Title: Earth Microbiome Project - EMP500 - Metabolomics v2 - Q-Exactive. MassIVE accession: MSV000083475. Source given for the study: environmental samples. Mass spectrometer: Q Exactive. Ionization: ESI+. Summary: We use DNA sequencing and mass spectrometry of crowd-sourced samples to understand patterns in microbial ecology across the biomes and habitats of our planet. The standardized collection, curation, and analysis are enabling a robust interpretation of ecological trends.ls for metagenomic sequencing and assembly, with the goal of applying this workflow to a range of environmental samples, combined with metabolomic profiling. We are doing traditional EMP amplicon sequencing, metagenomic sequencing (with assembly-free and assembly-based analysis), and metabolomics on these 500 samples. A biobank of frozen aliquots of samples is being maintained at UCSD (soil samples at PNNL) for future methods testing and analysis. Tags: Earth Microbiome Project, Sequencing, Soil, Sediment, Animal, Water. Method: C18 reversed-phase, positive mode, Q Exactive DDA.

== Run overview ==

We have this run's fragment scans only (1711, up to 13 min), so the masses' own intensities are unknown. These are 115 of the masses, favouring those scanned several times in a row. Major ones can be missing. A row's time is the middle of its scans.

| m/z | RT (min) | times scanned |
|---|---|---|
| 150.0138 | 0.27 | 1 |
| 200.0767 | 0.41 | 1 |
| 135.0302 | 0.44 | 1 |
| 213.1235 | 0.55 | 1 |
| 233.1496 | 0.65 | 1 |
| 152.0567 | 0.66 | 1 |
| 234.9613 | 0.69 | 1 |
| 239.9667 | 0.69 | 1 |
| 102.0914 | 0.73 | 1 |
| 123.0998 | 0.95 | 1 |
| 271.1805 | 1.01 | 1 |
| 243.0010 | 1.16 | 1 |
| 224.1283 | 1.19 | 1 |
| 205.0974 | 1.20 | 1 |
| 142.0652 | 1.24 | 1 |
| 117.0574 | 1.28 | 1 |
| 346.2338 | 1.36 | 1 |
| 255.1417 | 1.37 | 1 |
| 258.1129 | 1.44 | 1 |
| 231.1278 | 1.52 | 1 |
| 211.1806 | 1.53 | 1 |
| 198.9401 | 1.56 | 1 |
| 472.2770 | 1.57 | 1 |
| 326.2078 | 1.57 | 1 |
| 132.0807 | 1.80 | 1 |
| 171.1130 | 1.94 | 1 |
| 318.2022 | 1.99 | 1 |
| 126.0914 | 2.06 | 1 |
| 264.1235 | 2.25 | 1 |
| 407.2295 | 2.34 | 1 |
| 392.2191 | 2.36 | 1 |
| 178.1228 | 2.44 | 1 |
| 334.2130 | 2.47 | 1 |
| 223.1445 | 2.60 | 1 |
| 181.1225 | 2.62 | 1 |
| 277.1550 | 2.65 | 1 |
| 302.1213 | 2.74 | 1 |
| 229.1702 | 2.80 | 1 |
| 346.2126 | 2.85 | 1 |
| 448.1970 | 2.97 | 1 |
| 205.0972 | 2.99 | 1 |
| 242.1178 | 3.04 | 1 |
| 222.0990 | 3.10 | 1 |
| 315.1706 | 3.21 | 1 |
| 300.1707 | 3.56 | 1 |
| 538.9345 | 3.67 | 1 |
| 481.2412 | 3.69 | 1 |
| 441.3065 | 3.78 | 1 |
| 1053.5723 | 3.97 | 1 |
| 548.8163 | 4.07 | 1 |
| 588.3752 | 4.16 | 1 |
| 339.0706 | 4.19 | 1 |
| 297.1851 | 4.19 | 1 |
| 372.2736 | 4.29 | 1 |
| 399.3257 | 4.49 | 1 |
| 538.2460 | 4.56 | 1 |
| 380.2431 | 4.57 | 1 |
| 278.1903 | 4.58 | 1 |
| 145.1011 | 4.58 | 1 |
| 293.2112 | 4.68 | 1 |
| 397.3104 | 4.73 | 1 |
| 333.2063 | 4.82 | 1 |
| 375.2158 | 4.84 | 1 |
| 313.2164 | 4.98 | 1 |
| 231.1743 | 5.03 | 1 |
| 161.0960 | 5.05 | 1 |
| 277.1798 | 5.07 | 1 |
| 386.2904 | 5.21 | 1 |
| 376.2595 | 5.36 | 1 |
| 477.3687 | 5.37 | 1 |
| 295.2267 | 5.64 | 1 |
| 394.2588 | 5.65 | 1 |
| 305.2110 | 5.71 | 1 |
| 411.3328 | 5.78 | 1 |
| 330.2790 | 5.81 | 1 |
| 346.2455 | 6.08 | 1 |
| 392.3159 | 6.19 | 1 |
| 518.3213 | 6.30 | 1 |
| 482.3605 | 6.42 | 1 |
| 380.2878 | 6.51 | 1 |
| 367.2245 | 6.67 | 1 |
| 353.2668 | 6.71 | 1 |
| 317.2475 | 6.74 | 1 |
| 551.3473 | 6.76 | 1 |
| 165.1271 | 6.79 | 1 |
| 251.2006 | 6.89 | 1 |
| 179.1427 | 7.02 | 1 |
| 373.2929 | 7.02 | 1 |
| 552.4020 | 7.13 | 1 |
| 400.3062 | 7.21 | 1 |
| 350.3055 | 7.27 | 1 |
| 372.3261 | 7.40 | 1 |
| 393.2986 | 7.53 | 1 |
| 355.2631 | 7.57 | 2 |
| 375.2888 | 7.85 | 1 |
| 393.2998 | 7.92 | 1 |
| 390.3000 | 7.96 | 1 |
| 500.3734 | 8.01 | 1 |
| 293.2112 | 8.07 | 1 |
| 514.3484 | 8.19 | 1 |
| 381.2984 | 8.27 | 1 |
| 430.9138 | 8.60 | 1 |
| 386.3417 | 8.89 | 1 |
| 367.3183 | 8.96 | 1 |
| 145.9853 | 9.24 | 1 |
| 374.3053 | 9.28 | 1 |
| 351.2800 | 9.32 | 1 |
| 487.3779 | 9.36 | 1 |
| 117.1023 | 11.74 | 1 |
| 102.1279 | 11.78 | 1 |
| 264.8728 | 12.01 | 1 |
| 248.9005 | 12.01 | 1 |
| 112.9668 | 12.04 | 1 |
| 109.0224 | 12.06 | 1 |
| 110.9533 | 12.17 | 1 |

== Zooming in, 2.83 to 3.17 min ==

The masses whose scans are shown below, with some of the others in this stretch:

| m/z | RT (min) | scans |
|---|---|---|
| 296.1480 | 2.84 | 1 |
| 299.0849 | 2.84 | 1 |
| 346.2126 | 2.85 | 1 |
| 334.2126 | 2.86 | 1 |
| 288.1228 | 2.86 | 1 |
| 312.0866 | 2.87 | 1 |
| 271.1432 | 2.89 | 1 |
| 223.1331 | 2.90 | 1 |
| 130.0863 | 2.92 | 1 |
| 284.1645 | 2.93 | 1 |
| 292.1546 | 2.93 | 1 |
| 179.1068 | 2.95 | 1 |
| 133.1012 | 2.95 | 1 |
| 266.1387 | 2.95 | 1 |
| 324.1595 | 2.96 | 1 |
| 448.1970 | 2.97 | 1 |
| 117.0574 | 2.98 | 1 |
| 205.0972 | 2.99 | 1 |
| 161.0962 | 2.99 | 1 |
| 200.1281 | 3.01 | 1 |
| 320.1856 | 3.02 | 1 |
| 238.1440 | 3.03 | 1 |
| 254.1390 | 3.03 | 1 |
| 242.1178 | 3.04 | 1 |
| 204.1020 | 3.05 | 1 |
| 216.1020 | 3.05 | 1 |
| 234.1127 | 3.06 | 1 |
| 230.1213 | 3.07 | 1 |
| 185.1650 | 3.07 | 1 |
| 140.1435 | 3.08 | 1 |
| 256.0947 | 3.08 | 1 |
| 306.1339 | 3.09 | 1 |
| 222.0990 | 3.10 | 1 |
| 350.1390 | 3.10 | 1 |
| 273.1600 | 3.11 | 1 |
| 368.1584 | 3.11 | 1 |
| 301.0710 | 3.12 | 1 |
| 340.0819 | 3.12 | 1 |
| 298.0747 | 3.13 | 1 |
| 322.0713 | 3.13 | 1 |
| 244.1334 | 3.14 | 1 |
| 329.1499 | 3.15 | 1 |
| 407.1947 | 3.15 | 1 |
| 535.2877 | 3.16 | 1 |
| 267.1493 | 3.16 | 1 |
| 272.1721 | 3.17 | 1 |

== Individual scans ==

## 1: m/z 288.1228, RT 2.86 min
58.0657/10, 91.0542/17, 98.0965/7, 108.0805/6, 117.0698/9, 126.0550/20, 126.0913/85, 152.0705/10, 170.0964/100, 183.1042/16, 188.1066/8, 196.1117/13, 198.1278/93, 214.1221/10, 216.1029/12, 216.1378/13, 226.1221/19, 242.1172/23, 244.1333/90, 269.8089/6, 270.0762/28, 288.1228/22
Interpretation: Composition C16H18NO4+; not identified further.
Peak assignments:
  288.1228: C16H18NO4+ precursor
  244.1333: C15H18NO2+ (CO2 lost)
  242.1172: C15H16NO2+ (CH2O2 lost)
  226.1221: C15H16NO+ (CH2O3 lost)
  216.1378: C14H18NO+ (C2O3 lost)
  216.1029: C13H14NO2+ (C3H4O2 lost)
  214.1221: C14H16NO+ (C2H2O3 lost)
  198.1278: C14H16N+ (C2H2O4 lost)
  196.1117: C14H14N+ (C2H4O4 lost)
  188.1066: C12H14NO+
  183.1042: C13H13N+•
  170.0964: C12H12N+
  152.0705: C8H10NO2+
  126.0913: C7H12NO+
  126.0550: C6H8NO2+
  117.0698: C9H9+
  108.0805: C7H10N+
  98.0965: C6H12N+
  91.0542: C7H7+
  58.0657: C3H8N+

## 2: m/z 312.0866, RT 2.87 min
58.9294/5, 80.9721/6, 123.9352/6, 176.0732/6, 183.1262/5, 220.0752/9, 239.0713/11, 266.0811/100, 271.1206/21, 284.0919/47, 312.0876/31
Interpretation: Ion C17H14NO5+, likely [M+H]+ of C17H13NO5; structure open.
Peak assignments:
  312.0876: C17H14NO5+ precursor
  284.0919: C16H14NO4+ (CO lost)
  266.0811: C16H12NO3+ (CH2O2 lost)
  220.0752: C15H10NO+ (C2H4O4 lost)
Chance of each structure for C17H13NO5 [M+H]+:
  2-(3,5-dimethoxyphenyl)isoquinoline-1,3,4-trione, COc1cc(OC)cc(N2C(=O)C(=O)c3ccccc3C2=O)c1: 8%
  Phthalyltyrosine, O=C(O)C(Cc1ccc(O)cc1)N1C(=O)c2ccccc2C1=O: 3%
  other: 89%

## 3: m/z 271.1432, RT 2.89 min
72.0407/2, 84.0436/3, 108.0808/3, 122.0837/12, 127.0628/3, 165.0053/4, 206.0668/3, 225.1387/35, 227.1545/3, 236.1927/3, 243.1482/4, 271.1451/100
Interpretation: Neutral losses: CO to 243.1482, CH2O2 to 225.1387. Low-mass fragments fit 108.0808 C7H10N+.

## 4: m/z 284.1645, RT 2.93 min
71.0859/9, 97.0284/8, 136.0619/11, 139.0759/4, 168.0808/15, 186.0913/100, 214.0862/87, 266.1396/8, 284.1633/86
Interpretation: Composition C18H22NO2+; not identified further.
Peak assignments:
  284.1633: C18H22NO2+ precursor
  214.0862: C13H12NO2+ (C5H10 lost)
  186.0913: C12H12NO+ (C6H10O lost)
  168.0808: C12H10N+
  139.0759: C8H11O2+
  97.0284: C5H5O2+
  71.0859: C5H11+

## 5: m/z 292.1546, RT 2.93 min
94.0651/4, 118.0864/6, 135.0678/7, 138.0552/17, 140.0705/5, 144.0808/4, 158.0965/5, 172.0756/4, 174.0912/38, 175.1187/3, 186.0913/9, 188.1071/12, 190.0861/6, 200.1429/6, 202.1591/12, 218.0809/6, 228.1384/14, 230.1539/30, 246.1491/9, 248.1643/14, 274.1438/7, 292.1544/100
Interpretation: Composition C16H22NO4+; not identified further.
Peak assignments:
  292.1544: C16H22NO4+ precursor
  274.1438: C16H20NO3+ (H2O lost)
  248.1643: C15H22NO2+ (CO2 lost)
  246.1491: C15H20NO2+ (CH2O2 lost)
  230.1539: C15H20NO+ (CH2O3 lost)
  228.1384: C15H18NO+ (CH2O2 + H2O lost)
  218.0809: C12H12NO3+ (C4H10O lost)
  202.1591: C14H20N+ (C2H2O4 lost)
  200.1429: C14H18N+ (C2H4O4 lost)
  190.0861: C11H12NO2+
  188.1071: C12H14NO+
  186.0913: C12H12NO+
  174.0912: C11H12NO+
  172.0756: C11H10NO+
  158.0965: C11H12N+
  144.0808: C10H10N+
  140.0705: C7H10NO2+
  138.0552: C7H8NO2+
  135.0678: C8H9NO+•
  118.0864: C5H12NO2+
  94.0651: C6H8N+

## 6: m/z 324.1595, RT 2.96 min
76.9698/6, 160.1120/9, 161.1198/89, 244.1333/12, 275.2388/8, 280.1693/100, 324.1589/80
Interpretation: The ion is best explained as C20H22NO3+.
Peak assignments:
  324.1589: C20H22NO3+ precursor
  280.1693: C19H22NO+ (CO2 lost)
  244.1333: C15H18NO2+ (C5H4O lost)
  161.1198: C11H15N+•
  160.1120: C11H14N+

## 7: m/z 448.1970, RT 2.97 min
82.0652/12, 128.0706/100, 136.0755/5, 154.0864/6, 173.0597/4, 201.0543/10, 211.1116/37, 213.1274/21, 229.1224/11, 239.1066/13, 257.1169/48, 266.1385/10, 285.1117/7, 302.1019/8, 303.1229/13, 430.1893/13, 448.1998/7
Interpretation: Ion formula probably C23H30NO8+.
Peak assignments:
  448.1998: C23H30NO8+ precursor
  303.1229: C17H19O5+
  302.1019: C16H16NO5+
  285.1117: C17H17O4+
  266.1385: C14H20NO4+
  257.1169: C16H17O3+
  239.1066: C16H15O2+
  229.1224: C15H17O2+
  213.1274: C15H17O+
  211.1116: C15H15O+
  201.0543: C12H9O3+
  173.0597: C11H9O2+
  154.0864: C8H12NO2+
  136.0755: C8H10NO+
  128.0706: C6H10NO2+
  82.0652: C5H8N+

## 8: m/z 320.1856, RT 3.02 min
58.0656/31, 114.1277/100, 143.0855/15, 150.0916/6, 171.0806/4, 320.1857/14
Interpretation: Composition C18H26NO4+; not identified further.
Peak assignments:
  320.1857: C18H26NO4+ precursor
  171.0806: C12H11O+
  150.0916: C9H12NO+
  143.0855: C11H11+
  114.1277: C7H16N+
  58.0656: C3H8N+

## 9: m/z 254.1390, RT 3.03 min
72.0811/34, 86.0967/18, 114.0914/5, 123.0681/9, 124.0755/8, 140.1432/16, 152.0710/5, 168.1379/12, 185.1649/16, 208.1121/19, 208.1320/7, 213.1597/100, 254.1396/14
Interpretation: Composition C13H20NO4+; not identified further. This scan alone may not settle the call.

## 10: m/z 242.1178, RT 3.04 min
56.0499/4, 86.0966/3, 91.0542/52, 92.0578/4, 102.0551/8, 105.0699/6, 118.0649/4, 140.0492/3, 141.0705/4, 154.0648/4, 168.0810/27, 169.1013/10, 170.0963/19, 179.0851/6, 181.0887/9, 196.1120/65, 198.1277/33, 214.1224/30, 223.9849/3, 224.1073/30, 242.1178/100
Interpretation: Composition C15H16NO2+; not identified further.
Peak assignments:
  242.1178: C15H16NO2+ precursor
  224.1073: C15H14NO+ (H2O lost)
  214.1224: C14H16NO+ (CO lost)
  198.1277: C14H16N+ (CO2 lost)
  196.1120: C14H14N+ (CH2O2 lost)
  181.0887: C13H11N+•
  179.0851: C14H11+ (CH5NO2 lost)
  170.0963: C12H12N+ (C3H4O2 lost)
  169.1013: C13H13+ (C2H3NO2 lost)
  168.0810: C12H10N+ (C3H6O2 lost)
  154.0648: C11H8N+ (C4H8O2 lost)
  141.0705: C11H9+
  140.0492: C10H6N+
  118.0649: C8H8N+
  105.0699: C8H9+
  102.0551: C4H8NO2+
  91.0542: C7H7+
  56.0499: C3H6N+

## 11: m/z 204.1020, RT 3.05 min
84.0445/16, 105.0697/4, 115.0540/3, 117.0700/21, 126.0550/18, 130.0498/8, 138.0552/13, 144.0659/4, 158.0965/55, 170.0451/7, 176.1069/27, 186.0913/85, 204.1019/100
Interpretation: Composition C12H14NO2+; not identified further.
Peak assignments:
  204.1019: C12H14NO2+ precursor
  186.0913: C12H12NO+ (H2O lost)
  176.1069: C11H14NO+ (CO lost)
  158.0965: C11H12N+ (CH2O2 lost)
  138.0552: C7H8NO2+ (C5H6 lost)
  126.0550: C6H8NO2+ (C6H6 lost)
  117.0700: C9H9+ (C3H5NO2 lost)
  115.0540: C9H7+ (C3H7NO2 lost)
  105.0697: C8H9+ (C4H5NO2 lost)
  84.0445: C4H6NO+

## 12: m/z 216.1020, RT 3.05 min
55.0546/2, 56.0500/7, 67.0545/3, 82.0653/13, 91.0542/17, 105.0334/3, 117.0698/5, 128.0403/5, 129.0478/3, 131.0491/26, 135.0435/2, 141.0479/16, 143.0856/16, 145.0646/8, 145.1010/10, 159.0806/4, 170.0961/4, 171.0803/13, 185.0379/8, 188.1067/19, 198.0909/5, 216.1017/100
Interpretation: Composition C13H14NO2+; not identified further.
Peak assignments:
  216.1017: C13H14NO2+ precursor
  198.0909: C13H12NO+ (H2O lost)
  188.1067: C12H14NO+ (CO lost)
  171.0803: C12H11O+ (CH3NO lost)
  170.0961: C12H12N+ (CH2O2 lost)
  159.0806: C11H11O+ (C2H3NO lost)
  145.1010: C11H13+ (C2HNO2 lost)
  145.0646: C10H9O+ (C3H5NO lost)
  143.0856: C11H11+ (C2H3NO2 lost)
  135.0435: C8H7O2+ (C5H7N lost)
  131.0491: C9H7O+ (C4H7NO lost)
  117.0698: C9H9+ (C4H5NO2 lost)
  105.0334: C7H5O+
  91.0542: C7H7+
  82.0653: C5H8N+
  67.0545: C5H7+
  56.0500: C3H6N+
  55.0546: C4H7+

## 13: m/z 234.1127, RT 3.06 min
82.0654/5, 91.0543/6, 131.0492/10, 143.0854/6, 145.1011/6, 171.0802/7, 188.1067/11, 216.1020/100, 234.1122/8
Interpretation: Ion C13H16NO3+, likely [M+H]+ of C13H15NO3; structure open.
Peak assignments:
  234.1122: C13H16NO3+ precursor
  216.1020: C13H14NO2+ (H2O lost)
  188.1067: C12H14NO+ (CH2O2 lost)
  171.0802: C12H11O+ (CH5NO2 lost)
  145.1011: C11H13+ (C2H3NO3 lost)
  143.0854: C11H11+ (C2H5NO3 lost)
  131.0492: C9H7O+
  91.0543: C7H7+
  82.0654: C5H8N+

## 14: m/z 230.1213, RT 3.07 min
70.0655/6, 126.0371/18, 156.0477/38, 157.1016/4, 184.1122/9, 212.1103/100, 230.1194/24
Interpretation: Composition C11H20NO2S+; not identified further.
Peak assignments:
  230.1194: C11H20NO2S+ precursor
  212.1103: C11H18NOS+ (H2O lost)
  156.0477: C7H10NOS+ (C4H10O lost)
  126.0371: C6H8NS+
  70.0655: C4H8N+

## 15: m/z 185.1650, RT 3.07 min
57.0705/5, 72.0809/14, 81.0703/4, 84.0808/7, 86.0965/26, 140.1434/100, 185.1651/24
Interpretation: Composition C10H21N2O+; not identified further.
Peak assignments:
  185.1651: C10H21N2O+ precursor
  140.1434: C9H18N+ (CH3NO lost)
  86.0965: C5H12N+ (C5H9NO lost)
  84.0808: C5H10N+
  81.0703: C6H9+
  72.0809: C4H10N+
  57.0705: C4H9+

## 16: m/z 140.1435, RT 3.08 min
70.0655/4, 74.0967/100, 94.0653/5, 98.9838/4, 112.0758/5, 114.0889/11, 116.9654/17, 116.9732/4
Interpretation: Composition C9H18N+; not identified further.
Peak assignments:
  74.0967: C4H12N+ (C5H6 lost)
  70.0655: C4H8N+ (C5H10 lost)

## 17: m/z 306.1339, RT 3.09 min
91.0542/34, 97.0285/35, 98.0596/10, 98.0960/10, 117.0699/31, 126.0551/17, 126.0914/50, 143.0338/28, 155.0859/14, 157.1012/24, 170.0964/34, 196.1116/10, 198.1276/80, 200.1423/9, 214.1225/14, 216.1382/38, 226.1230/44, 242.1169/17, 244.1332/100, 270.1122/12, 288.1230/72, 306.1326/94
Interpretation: Composition C16H20NO5+; not identified further.
Peak assignments:
  306.1326: C16H20NO5+ precursor
  288.1230: C16H18NO4+ (H2O lost)
  270.1122: C16H16NO3+ (2 H2O lost)
  244.1332: C15H18NO2+ (CH2O3 lost)
  242.1169: C15H16NO2+ (CH2O2 + H2O lost)
  226.1230: C15H16NO+ (CH4O4 lost)
  216.1382: C14H18NO+ (C2H2O4 lost)
  214.1225: C14H16NO+ (C2H4O4 lost)
  198.1276: C14H16N+
  196.1116: C14H14N+
  170.0964: C12H12N+
  157.1012: C12H13+
  155.0859: C12H11+
  143.0338: C6H7O4+
  126.0914: C7H12NO+
  126.0551: C6H8NO2+
  117.0699: C9H9+
  98.0960: C6H12N+
  98.0596: C5H8NO+
  97.0285: C5H5O2+
  91.0542: C7H7+

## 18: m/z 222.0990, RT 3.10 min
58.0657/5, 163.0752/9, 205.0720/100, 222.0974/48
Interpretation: Composition C9H12N5O2+; not identified further.
Peak assignments:
  222.0974: C9H12N5O2+ precursor
  205.0720: C9H9N4O2+ (NH3 lost)
  58.0657: C3H8N+

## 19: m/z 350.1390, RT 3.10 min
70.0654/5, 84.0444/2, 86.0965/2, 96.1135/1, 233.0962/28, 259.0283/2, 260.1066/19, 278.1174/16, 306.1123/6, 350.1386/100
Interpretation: Ion formula probably C21H20NO4+.
Peak assignments:
  350.1386: C21H20NO4+ precursor
  306.1123: C19H16NO3+ (C2H4O lost)
  278.1174: C18H16NO2+ (C3H4O2 lost)
  260.1066: C18H14NO+ (C3H6O3 lost)
  233.0962: C17H13O+
  86.0965: C5H12N+
  84.0444: C4H6NO+
  70.0654: C4H8N+

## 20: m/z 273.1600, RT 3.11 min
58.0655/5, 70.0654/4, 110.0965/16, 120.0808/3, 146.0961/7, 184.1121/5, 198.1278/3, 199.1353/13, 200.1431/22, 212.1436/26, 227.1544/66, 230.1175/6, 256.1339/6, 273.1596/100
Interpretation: Ion C16H21N2O2+, likely [M+H]+ of C16H20N2O2; structure open.
Peak assignments:
  273.1596: C16H21N2O2+ precursor
  256.1339: C16H18NO2+ (NH3 lost)
  230.1175: C14H16NO2+ (C2H5N lost)
  227.1544: C15H19N2+ (CH2O2 lost)
  212.1436: C15H18N+ (CH3NO2 lost)
  200.1431: C14H18N+ (C2H3NO2 lost)
  199.1353: C14H17N+•
  198.1278: C14H16N+ (C2H5NO2 lost)
  184.1121: C13H14N+ (C3H7NO2 lost)
  146.0961: C10H12N+
  120.0808: C8H10N+
  110.0965: C7H12N+
  70.0654: C4H8N+
  58.0655: C3H8N+

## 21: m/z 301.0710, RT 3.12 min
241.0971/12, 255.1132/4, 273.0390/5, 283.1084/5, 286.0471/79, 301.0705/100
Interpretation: Composition C16H13O6+; not identified further.
Peak assignments:
  301.0705: C16H13O6+ precursor
  286.0471: C15H10O6+•
  273.0390: C14H9O6+ (C2H4 lost)

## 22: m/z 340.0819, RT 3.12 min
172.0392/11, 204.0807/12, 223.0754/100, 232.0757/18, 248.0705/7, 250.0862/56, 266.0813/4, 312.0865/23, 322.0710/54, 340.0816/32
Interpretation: Ion C18H14NO6+, likely [M+H]+ of C18H13NO6; structure open.
Peak assignments:
  340.0816: C18H14NO6+ precursor
  322.0710: C18H12NO5+ (H2O lost)
  312.0865: C17H14NO5+ (CO lost)
  266.0813: C16H12NO3+ (C2H2O3 lost)
  250.0862: C16H12NO2+ (C2H2O4 lost)
  248.0705: C16H10NO2+ (C2H4O4 lost)
  232.0757: C16H10NO+
  223.0754: C15H11O2+
  204.0807: C15H10N+
  172.0392: C10H6NO2+
Chance of each structure for C18H13NO6 [M+H]+:
  O=C(O)c1ccc2c(c1)C(=O)N(C(Cc1ccccc1)C(=O)O)C2=O: 19%
  3,4-bis(4-hydroxyphenyl)-1H-pyrrole-2,5-dicarboxylic acid, O=C(O)c1[nH]c(C(=O)O)c(-c2ccc(O)cc2)c1-c1ccc(O)cc1: 10%
  other: 71%

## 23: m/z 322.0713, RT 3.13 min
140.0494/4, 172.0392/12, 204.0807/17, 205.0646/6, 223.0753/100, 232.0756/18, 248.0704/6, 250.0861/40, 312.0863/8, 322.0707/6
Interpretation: Appears at about the same time as scan 22, and together they fit one molecule, C18H13NO6, as [M+H]+ there and [M+H-H2O]+ here. That would make the ion C18H12NO5+.
Peak assignments:
  322.0707: C18H12NO5+ precursor
  250.0861: C16H12NO2+ (C2O3 lost)
  248.0704: C16H10NO2+ (C2H2O3 lost)
  232.0756: C16H10NO+ (C2H2O4 lost)
  223.0753: C15H11O2+ (C3HNO3 lost)
  205.0646: C15H9O+
  204.0807: C15H10N+
  172.0392: C10H6NO2+
  140.0494: C10H6N+

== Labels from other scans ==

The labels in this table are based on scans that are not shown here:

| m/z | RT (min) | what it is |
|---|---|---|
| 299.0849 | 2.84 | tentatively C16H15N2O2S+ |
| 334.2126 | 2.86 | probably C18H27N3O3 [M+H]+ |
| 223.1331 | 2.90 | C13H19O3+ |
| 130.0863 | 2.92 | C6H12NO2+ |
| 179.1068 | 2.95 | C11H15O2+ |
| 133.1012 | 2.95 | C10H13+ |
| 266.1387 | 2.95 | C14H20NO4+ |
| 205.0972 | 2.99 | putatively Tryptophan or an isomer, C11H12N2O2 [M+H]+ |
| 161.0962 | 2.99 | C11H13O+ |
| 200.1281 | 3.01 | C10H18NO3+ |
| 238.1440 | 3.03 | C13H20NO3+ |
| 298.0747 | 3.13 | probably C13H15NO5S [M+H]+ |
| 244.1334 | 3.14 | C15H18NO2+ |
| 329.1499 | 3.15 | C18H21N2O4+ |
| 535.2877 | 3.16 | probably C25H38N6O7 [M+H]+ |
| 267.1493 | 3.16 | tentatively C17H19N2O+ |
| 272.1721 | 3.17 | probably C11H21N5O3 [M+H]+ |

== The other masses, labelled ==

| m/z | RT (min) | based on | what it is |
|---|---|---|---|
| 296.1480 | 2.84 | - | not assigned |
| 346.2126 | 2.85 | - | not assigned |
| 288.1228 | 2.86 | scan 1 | C16H18NO4+ |
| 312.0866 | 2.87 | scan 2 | probably C17H13NO5 [M+H]+ |
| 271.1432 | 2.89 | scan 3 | not assigned |
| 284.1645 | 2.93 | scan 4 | C18H22NO2+ |
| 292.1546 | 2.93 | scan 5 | C16H22NO4+ |
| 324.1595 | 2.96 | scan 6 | C20H22NO3+ |
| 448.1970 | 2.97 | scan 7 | tentatively C23H30NO8+ |
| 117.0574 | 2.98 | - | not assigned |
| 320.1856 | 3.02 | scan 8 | C18H26NO4+ |
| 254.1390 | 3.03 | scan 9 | probably C13H20NO4+ |
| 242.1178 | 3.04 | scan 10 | C15H16NO2+ |
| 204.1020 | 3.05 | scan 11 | C12H14NO2+ |
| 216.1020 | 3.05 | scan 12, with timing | probably [M+H-H2O]+ of the molecule that gives 234.1127 (C13H15NO3) |
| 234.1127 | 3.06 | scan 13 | probably C13H15NO3 [M+H]+ |
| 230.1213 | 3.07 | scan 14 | C11H20NO2S+ |
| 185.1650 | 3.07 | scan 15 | C10H21N2O+ |
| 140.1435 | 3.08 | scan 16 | C9H18N+ |
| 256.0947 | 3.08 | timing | probably [M+Na]+ of the molecule that gives 234.1127 (C13H15NO3) |
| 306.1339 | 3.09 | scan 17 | C16H20NO5+ |
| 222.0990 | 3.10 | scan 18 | C9H12N5O2+ |
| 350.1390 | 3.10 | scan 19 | tentatively C21H20NO4+ |
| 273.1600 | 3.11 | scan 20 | probably C16H20N2O2 [M+H]+ |
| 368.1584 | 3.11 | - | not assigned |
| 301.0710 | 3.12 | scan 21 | C16H13O6+ |
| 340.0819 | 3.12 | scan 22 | probably C18H13NO6 [M+H]+ |
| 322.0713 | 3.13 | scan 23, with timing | probably [M+H-H2O]+ of the molecule that gives 340.0819 (C18H13NO6) |
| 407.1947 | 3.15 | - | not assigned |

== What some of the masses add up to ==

- At 3.06 min, 3 masses probably come from one molecule, C13H15NO3: 234.1127 [M+H]+, 256.0947 [M+Na]+ and 216.1020 [M+H-H2O]+.
- At 3.12 min, 2 masses probably come from one molecule, C18H13NO6: 340.0819 [M+H]+ and 322.0713 [M+H-H2O]+.